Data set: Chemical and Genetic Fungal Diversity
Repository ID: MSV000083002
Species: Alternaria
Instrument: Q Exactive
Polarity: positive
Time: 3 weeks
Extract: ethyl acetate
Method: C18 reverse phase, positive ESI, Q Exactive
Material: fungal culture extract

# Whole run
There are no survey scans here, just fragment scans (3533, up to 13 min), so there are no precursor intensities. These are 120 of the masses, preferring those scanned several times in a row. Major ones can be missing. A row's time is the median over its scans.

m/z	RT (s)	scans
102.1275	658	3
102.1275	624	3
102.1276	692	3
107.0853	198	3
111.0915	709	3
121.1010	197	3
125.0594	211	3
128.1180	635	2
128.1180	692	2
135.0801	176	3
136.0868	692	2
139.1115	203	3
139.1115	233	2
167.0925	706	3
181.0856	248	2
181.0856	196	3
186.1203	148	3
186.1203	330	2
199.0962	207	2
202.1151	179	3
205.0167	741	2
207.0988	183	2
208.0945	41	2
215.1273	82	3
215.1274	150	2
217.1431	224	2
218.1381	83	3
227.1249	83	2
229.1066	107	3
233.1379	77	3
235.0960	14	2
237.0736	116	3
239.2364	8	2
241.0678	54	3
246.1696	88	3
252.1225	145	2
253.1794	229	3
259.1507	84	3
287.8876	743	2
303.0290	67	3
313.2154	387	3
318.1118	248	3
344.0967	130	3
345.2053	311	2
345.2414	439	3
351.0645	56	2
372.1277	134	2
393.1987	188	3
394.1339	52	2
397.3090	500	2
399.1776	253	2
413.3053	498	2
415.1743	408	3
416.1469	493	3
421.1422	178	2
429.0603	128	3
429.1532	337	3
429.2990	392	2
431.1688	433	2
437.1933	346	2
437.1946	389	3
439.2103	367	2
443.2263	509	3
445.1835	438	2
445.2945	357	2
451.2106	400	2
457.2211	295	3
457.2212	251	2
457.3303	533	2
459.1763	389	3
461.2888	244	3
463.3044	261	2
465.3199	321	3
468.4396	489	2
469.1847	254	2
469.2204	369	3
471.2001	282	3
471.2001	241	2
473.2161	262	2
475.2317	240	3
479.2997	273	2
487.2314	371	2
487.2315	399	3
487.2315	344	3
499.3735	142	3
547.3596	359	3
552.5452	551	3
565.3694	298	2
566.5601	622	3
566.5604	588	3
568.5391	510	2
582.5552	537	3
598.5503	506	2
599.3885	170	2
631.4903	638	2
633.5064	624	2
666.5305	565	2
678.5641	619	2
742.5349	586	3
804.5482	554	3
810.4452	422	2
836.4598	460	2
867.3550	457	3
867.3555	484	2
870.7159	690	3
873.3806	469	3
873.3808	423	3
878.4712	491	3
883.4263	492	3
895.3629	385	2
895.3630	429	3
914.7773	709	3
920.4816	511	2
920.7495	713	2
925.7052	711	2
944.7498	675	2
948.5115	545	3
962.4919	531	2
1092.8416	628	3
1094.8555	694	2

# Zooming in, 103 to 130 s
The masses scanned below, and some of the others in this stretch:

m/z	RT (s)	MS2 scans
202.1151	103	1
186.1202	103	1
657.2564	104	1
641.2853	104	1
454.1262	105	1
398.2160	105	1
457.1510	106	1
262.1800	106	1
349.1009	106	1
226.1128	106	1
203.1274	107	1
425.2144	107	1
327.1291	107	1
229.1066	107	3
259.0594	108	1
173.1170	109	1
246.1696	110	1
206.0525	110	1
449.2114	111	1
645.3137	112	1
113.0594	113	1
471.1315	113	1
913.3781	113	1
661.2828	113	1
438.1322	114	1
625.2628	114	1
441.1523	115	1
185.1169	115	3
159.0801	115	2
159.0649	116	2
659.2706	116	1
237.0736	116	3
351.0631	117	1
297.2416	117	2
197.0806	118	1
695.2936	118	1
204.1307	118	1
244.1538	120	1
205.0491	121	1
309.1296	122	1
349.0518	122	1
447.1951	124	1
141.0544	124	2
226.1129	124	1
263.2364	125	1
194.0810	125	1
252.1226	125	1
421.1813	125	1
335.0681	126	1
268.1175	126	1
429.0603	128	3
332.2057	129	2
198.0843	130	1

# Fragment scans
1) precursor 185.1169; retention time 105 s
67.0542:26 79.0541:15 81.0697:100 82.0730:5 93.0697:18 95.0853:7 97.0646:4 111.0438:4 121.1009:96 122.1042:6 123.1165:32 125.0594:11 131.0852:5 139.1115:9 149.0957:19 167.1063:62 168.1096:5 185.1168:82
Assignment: Composition C10H17O3+; not identified further. Confidence 1.00.
Annotated peaks: m/z 67.0542 C5H7+; m/z 79.0541 C6H7+; m/z 81.0697 C6H9+; m/z 93.0697 C7H9+; m/z 95.0853 C7H11+; m/z 111.0438 C6H7O2+; m/z 123.1165 C9H15+; m/z 125.0594 C7H9O2+; m/z 131.0852 C10H11+; m/z 139.1115 C9H15O+; m/z 149.0957 C10H13O+; m/z 167.1063 C10H15O2+; m/z 185.1168 precursor

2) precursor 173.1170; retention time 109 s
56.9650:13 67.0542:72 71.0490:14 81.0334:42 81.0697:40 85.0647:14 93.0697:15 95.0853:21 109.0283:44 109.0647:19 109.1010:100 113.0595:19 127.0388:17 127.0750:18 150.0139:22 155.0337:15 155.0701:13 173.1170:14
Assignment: Neutral losses: C2H6O to 127.0750, CH2O2 + H2O to 109.1010. Small ions: 127.0750 C7H11O2+, 113.0595 C6H9O2+, 109.1010 C8H13+, 95.0853 C7H11+, 85.0647 C5H9O+, 81.0697 C6H9+, 71.0490 C4H7O+, 67.0542 C5H7+.

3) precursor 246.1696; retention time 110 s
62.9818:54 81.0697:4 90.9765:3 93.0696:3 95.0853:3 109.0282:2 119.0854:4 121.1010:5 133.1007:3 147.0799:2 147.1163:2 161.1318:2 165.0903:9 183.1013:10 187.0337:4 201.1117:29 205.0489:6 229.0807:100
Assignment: C12H24NO4+; most likely C12H20O4 as [M+NH4]+. No structure assigned. Some main peaks are unassigned, so the spectrum may be mixed.

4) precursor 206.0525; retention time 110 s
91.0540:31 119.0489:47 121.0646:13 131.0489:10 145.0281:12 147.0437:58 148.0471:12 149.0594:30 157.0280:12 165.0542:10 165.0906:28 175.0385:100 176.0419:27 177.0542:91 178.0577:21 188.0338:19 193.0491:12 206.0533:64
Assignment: Composition C11H9O4+; not identified further. What was isolated is the M+1 isotope of that ion. Confidence 0.98.

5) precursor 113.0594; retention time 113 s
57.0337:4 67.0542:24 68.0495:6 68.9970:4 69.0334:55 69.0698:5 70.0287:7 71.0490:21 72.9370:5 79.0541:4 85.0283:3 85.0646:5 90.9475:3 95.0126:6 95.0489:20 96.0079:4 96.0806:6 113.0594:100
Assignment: Composition C6H9O2+; not identified further. Confidence 1.00.
Annotated peaks: m/z 57.0337 C3H5O+; m/z 67.0542 C5H7+; m/z 68.9970 C3HO2+; m/z 69.0334 C4H5O+; m/z 69.0698 C5H9+; m/z 71.0490 C4H7O+; m/z 85.0283 C4H5O2+; m/z 85.0646 C5H9O+; m/z 95.0489 C6H7O+; m/z 113.0594 precursor
Structure candidates for C6H10O3 [M+H-H2O]+, most likely first: (Hydroxyethyl)methacrylate, C=C(C)C(=O)OCCO (0.14); other (0.86)

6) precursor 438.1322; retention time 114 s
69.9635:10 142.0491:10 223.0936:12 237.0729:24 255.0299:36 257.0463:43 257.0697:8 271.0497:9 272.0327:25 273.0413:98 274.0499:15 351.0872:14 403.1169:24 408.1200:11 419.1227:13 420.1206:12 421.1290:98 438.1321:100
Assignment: Level 4: C20H17FN7O4+.
Annotated peaks: m/z 142.0491 C6H8NO3+; m/z 257.0697 C17H9N2O+; m/z 273.0413 C12H6FN4O3+; m/z 351.0872 C18H12FN4O3+; m/z 403.1169 C20H14FN7O2+•; m/z 408.1200 C19H15FN7O3+; m/z 420.1206 C20H15FN7O3+; m/z 421.1290 C20H16FN7O3+•; m/z 438.1321 precursor

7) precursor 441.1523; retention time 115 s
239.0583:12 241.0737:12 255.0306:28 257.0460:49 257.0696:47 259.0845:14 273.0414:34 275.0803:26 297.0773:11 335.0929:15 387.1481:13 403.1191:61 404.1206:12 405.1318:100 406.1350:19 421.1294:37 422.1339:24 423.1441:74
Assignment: Neutral losses: 2 H2O to 405.1318.

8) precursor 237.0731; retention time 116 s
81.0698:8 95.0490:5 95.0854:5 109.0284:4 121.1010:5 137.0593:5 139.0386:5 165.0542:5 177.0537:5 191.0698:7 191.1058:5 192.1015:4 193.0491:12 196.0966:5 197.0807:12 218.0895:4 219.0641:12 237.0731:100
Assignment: Best ion formula, uncertain: C10H14NaO5+. A better scan would help confirm this. Confidence 0.71.
Annotated peaks: m/z 81.0698 C6H9+; m/z 95.0490 C6H7O+; m/z 95.0854 C7H11+; m/z 109.0284 C6H5O2+; m/z 137.0593 C8H9O2+; m/z 139.0386 C7H7O3+; m/z 165.0542 C9H9O3+; m/z 177.0537 C10H9O3+; m/z 197.0807 C10H13O4+; m/z 237.0731 precursor

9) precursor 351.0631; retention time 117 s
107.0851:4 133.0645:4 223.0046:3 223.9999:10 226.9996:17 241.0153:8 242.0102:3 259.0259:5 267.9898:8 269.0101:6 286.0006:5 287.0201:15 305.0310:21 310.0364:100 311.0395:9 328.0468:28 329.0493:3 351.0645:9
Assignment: Reads as iron adduct ion (FeC14H19N2O5+). Confidence 0.74.

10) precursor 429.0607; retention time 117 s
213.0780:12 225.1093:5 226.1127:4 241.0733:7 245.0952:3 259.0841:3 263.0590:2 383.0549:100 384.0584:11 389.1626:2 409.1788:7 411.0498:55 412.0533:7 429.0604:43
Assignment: Neutral losses: H2O to 411.0498, CH2O2 to 383.0549.

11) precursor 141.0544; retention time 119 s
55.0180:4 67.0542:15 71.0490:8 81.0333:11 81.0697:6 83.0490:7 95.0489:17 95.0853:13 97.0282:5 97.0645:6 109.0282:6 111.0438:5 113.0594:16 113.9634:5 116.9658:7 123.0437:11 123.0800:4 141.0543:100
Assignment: C7H9O3+; most likely C7H8O3 as [M+H]+. No structure assigned. Confidence 0.75.
Annotated peaks: m/z 55.0180 C3H3O+; m/z 67.0542 C5H7+; m/z 71.0490 C4H7O+; m/z 81.0333 C5H5O+; m/z 83.0490 C5H7O+; m/z 95.0489 C6H7O+; m/z 97.0282 C5H5O2+; m/z 97.0645 C6H9O+; m/z 109.0282 C6H5O2+; m/z 111.0438 C6H7O2+; m/z 113.0594 C6H9O2+; m/z 123.0437 C7H7O2+; m/z 141.0543 precursor

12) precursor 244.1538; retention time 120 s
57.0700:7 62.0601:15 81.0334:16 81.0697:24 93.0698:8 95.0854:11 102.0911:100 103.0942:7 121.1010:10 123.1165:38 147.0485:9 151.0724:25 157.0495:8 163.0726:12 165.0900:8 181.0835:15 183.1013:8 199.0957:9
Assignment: Composition C12H22NO4+; not identified further. Confidence 0.93.
Annotated peaks: m/z 57.0700 C4H9+; m/z 62.0601 C2H8NO+; m/z 81.0334 C5H5O+; m/z 81.0697 C6H9+; m/z 93.0698 C7H9+; m/z 95.0854 C7H11+; m/z 102.0911 C5H12NO+; m/z 123.1165 C9H15+; m/z 157.0495 C7H9O4+; m/z 165.0900 C10H13O2+; m/z 183.1013 C10H15O3+; m/z 199.0957 C10H15O4+

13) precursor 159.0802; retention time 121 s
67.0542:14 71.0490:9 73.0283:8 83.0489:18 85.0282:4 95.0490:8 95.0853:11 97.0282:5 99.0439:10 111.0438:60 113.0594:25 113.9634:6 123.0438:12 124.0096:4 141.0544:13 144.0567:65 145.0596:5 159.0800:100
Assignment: C11H11O+; most likely C11H10O as [M+H]+. No structure assigned.

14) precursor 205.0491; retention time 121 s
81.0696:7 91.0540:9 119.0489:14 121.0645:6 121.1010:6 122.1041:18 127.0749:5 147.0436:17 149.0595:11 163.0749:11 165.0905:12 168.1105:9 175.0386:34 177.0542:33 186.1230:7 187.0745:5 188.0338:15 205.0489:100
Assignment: Best ion formula, uncertain: C11H9O4+. Confidence 0.81.
Annotated peaks: m/z 91.0540 C7H7+; m/z 119.0489 C8H7O+; m/z 121.0645 C8H9O+; m/z 147.0436 C9H7O2+; m/z 149.0595 C9H9O2+; m/z 175.0386 C10H7O3+; m/z 177.0542 C10H9O3+; m/z 205.0489 precursor

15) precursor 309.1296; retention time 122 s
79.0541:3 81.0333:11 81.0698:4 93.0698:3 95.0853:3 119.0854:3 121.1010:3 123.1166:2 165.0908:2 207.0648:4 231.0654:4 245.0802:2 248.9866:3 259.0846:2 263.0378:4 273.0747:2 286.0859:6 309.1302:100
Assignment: C14H22NaO6+; most likely C14H22O6 as [M+Na]+. No structure assigned. A better scan would help confirm this. Confidence 0.80.
Annotated peaks: m/z 79.0541 C6H7+; m/z 81.0333 C5H5O+; m/z 81.0698 C6H9+; m/z 93.0698 C7H9+; m/z 95.0853 C7H11+; m/z 119.0854 C9H11+; m/z 123.1166 C9H15+; m/z 165.0908 C10H13O2+; m/z 207.0648 C11H11O4+; m/z 309.1302 precursor

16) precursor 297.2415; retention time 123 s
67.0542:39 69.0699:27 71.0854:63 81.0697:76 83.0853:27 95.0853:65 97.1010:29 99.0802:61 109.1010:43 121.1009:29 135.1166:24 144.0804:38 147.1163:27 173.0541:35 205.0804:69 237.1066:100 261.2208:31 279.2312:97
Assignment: Composition C18H33O3+; not identified further. Confidence 1.00.
Annotated peaks: m/z 67.0542 C5H7+; m/z 69.0699 C5H9+; m/z 71.0854 C5H11+; m/z 81.0697 C6H9+; m/z 83.0853 C6H11+; m/z 95.0853 C7H11+; m/z 97.1010 C7H13+; m/z 99.0802 C6H11O+; m/z 109.1010 C8H13+; m/z 135.1166 C10H15+; m/z 147.1163 C11H15+; m/z 261.2208 C18H29O+; m/z 279.2312 C18H31O2+

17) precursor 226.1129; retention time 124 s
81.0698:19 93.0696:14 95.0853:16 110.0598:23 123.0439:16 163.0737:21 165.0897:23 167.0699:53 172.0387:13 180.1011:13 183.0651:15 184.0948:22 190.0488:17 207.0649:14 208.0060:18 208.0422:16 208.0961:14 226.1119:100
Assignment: No confident match or formula.

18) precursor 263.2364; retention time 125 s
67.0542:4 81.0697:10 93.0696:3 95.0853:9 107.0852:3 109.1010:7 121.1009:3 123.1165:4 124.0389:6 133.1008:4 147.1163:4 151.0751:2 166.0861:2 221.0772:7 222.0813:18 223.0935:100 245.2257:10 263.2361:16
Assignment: Composition C18H31O+; not identified further. Some main peaks are unassigned, so the spectrum may be mixed.

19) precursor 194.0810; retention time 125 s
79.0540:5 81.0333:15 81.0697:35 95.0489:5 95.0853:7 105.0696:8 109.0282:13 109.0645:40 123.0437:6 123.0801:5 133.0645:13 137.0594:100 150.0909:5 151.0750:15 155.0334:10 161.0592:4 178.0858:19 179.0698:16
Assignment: Composition C10H12NO3+; not identified further. Confidence 0.96.
Annotated peaks: m/z 79.0540 C6H7+; m/z 81.0333 C5H5O+; m/z 81.0697 C6H9+; m/z 95.0489 C6H7O+; m/z 95.0853 C7H11+; m/z 105.0696 C8H9+; m/z 109.0282 C6H5O2+; m/z 109.0645 C7H9O+; m/z 123.0437 C7H7O2+; m/z 123.0801 C8H11O+; m/z 133.0645 C9H9O+; m/z 137.0594 C8H9O2+; m/z 150.0909 C9H12NO+; m/z 151.0750 C9H11O2+

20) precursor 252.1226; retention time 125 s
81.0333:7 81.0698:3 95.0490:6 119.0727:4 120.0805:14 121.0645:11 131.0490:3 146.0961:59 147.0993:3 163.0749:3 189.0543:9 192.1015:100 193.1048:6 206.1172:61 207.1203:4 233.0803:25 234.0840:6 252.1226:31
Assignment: C13H18NO4+; most likely C13H17NO4 as [M+H]+. No structure assigned. Confidence 0.96. Class: Carboxylic acids and derivatives.
Annotated peaks: m/z 81.0333 C5H5O+; m/z 95.0490 C6H7O+; m/z 120.0805 C8H10N+; m/z 121.0645 C8H9O+; m/z 146.0961 C10H12N+; m/z 189.0543 C11H9O3+; m/z 192.1015 C11H14NO2+; m/z 206.1172 C12H16NO2+; m/z 252.1226 precursor

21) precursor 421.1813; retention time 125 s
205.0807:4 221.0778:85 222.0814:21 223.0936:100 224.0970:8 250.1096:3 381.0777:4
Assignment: C20H30NaO8+; most likely C20H30O8 as [M+Na]+. No structure assigned. Confidence 0.94. Class: Macrolides and analogues.
Annotated peaks: m/z 221.0778 C10H14NaO4+; m/z 223.0936 C10H16NaO4+
Structure candidates for C20H30O8 [M+Na]+, most likely first: CC(O)CC1CCC(=O)C=CC(=O)OC(CC(C)O)CCC(O)C=CC(=O)O1 (in silico) (0.17); other (0.83)

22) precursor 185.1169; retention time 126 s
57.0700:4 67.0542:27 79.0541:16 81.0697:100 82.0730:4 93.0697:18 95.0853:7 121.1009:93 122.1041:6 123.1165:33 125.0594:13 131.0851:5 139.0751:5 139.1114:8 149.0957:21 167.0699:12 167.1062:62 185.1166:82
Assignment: C10H17O3+; most likely C10H16O3 as [M+H]+. No structure assigned. Confidence 0.94.
Annotated peaks: m/z 57.0700 C4H9+; m/z 67.0542 C5H7+; m/z 79.0541 C6H7+; m/z 81.0697 C6H9+; m/z 93.0697 C7H9+; m/z 95.0853 C7H11+; m/z 123.1165 C9H15+; m/z 125.0594 C7H9O2+; m/z 131.0851 C10H11+; m/z 139.0751 C8H11O2+; m/z 139.1114 C9H15O+; m/z 149.0957 C10H13O+; m/z 167.1062 C10H15O2+; m/z 185.1166 precursor

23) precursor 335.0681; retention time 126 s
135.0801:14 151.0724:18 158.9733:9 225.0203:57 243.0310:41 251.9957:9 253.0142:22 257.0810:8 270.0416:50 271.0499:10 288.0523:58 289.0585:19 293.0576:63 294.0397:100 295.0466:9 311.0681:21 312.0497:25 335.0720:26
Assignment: Neutral losses: C2H2O to 293.0576. Small ions: 135.0801 C9H11O+.

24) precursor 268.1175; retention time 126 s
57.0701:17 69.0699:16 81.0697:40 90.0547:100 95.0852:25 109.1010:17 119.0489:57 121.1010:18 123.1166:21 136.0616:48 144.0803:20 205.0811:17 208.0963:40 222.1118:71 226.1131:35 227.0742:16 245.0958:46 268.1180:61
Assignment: C13H18NO5+; most likely C13H17NO5 as [M+H]+. No structure assigned. Confidence 0.84. Class: Carboxylic acids and derivatives.
Annotated peaks: m/z 57.0701 C4H9+; m/z 69.0699 C5H9+; m/z 81.0697 C6H9+; m/z 90.0547 C3H8NO2+; m/z 95.0852 C7H11+; m/z 109.1010 C8H13+; m/z 119.0489 C8H7O+; m/z 123.1166 C9H15+; m/z 144.0803 C10H10N+; m/z 208.0963 C11H14NO3+; m/z 222.1118 C12H16NO3+; m/z 268.1180 precursor

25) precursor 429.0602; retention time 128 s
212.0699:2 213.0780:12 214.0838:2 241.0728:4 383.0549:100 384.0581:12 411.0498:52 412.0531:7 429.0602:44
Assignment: Neutral losses: H2O to 411.0498, CH2O2 to 383.0549.

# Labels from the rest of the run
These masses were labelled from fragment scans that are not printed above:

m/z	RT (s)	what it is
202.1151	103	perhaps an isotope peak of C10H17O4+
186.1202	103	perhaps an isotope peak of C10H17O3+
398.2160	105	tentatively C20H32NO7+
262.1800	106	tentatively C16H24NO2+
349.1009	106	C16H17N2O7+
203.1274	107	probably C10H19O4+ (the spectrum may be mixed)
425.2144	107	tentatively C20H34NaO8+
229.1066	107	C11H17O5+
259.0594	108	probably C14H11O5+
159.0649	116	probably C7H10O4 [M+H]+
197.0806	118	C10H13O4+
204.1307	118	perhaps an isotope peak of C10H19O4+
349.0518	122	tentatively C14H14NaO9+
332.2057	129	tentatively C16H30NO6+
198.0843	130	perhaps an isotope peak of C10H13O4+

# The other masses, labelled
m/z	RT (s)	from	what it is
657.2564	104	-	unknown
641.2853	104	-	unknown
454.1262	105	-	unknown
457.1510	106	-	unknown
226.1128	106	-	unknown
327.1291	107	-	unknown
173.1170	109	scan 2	unknown
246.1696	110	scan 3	probably C12H20O4 [M+NH4]+ (the spectrum may be mixed)
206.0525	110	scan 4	perhaps an isotope peak of C11H9O4+
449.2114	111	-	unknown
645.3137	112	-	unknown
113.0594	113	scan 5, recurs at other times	C6H9O2+ (perhaps background, or a peak's tail)
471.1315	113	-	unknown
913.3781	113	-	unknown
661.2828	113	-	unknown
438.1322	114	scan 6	C20H17FN7O4+
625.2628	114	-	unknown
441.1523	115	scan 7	unknown
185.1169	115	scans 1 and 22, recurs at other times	probably C10H16O3 [M+H]+ (perhaps background, or a peak's tail)
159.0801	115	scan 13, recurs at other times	probably C11H10O [M+H]+ (perhaps background, or a peak's tail)
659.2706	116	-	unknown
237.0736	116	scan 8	tentatively C10H14NaO5+
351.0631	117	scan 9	probably an iron adduct ion
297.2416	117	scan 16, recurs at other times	C18H33O3+ (perhaps background, or a peak's tail)
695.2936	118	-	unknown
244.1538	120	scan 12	C12H22NO4+
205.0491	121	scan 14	tentatively C11H9O4+
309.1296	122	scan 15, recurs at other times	probably C14H22O6 [M+Na]+ (perhaps background, or a peak's tail)
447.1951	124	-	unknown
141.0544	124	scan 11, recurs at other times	probably C7H8O3 [M+H]+ (perhaps background, or a peak's tail)
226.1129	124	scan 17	unknown
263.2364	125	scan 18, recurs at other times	probably C18H31O+ (the spectrum may be mixed) (perhaps background, or a peak's tail)
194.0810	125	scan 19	C10H12NO3+
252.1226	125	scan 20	probably C13H17NO4 [M+H]+
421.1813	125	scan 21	probably C20H30O8 [M+Na]+
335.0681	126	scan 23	unknown
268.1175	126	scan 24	probably C13H17NO5 [M+H]+
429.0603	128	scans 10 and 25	unknown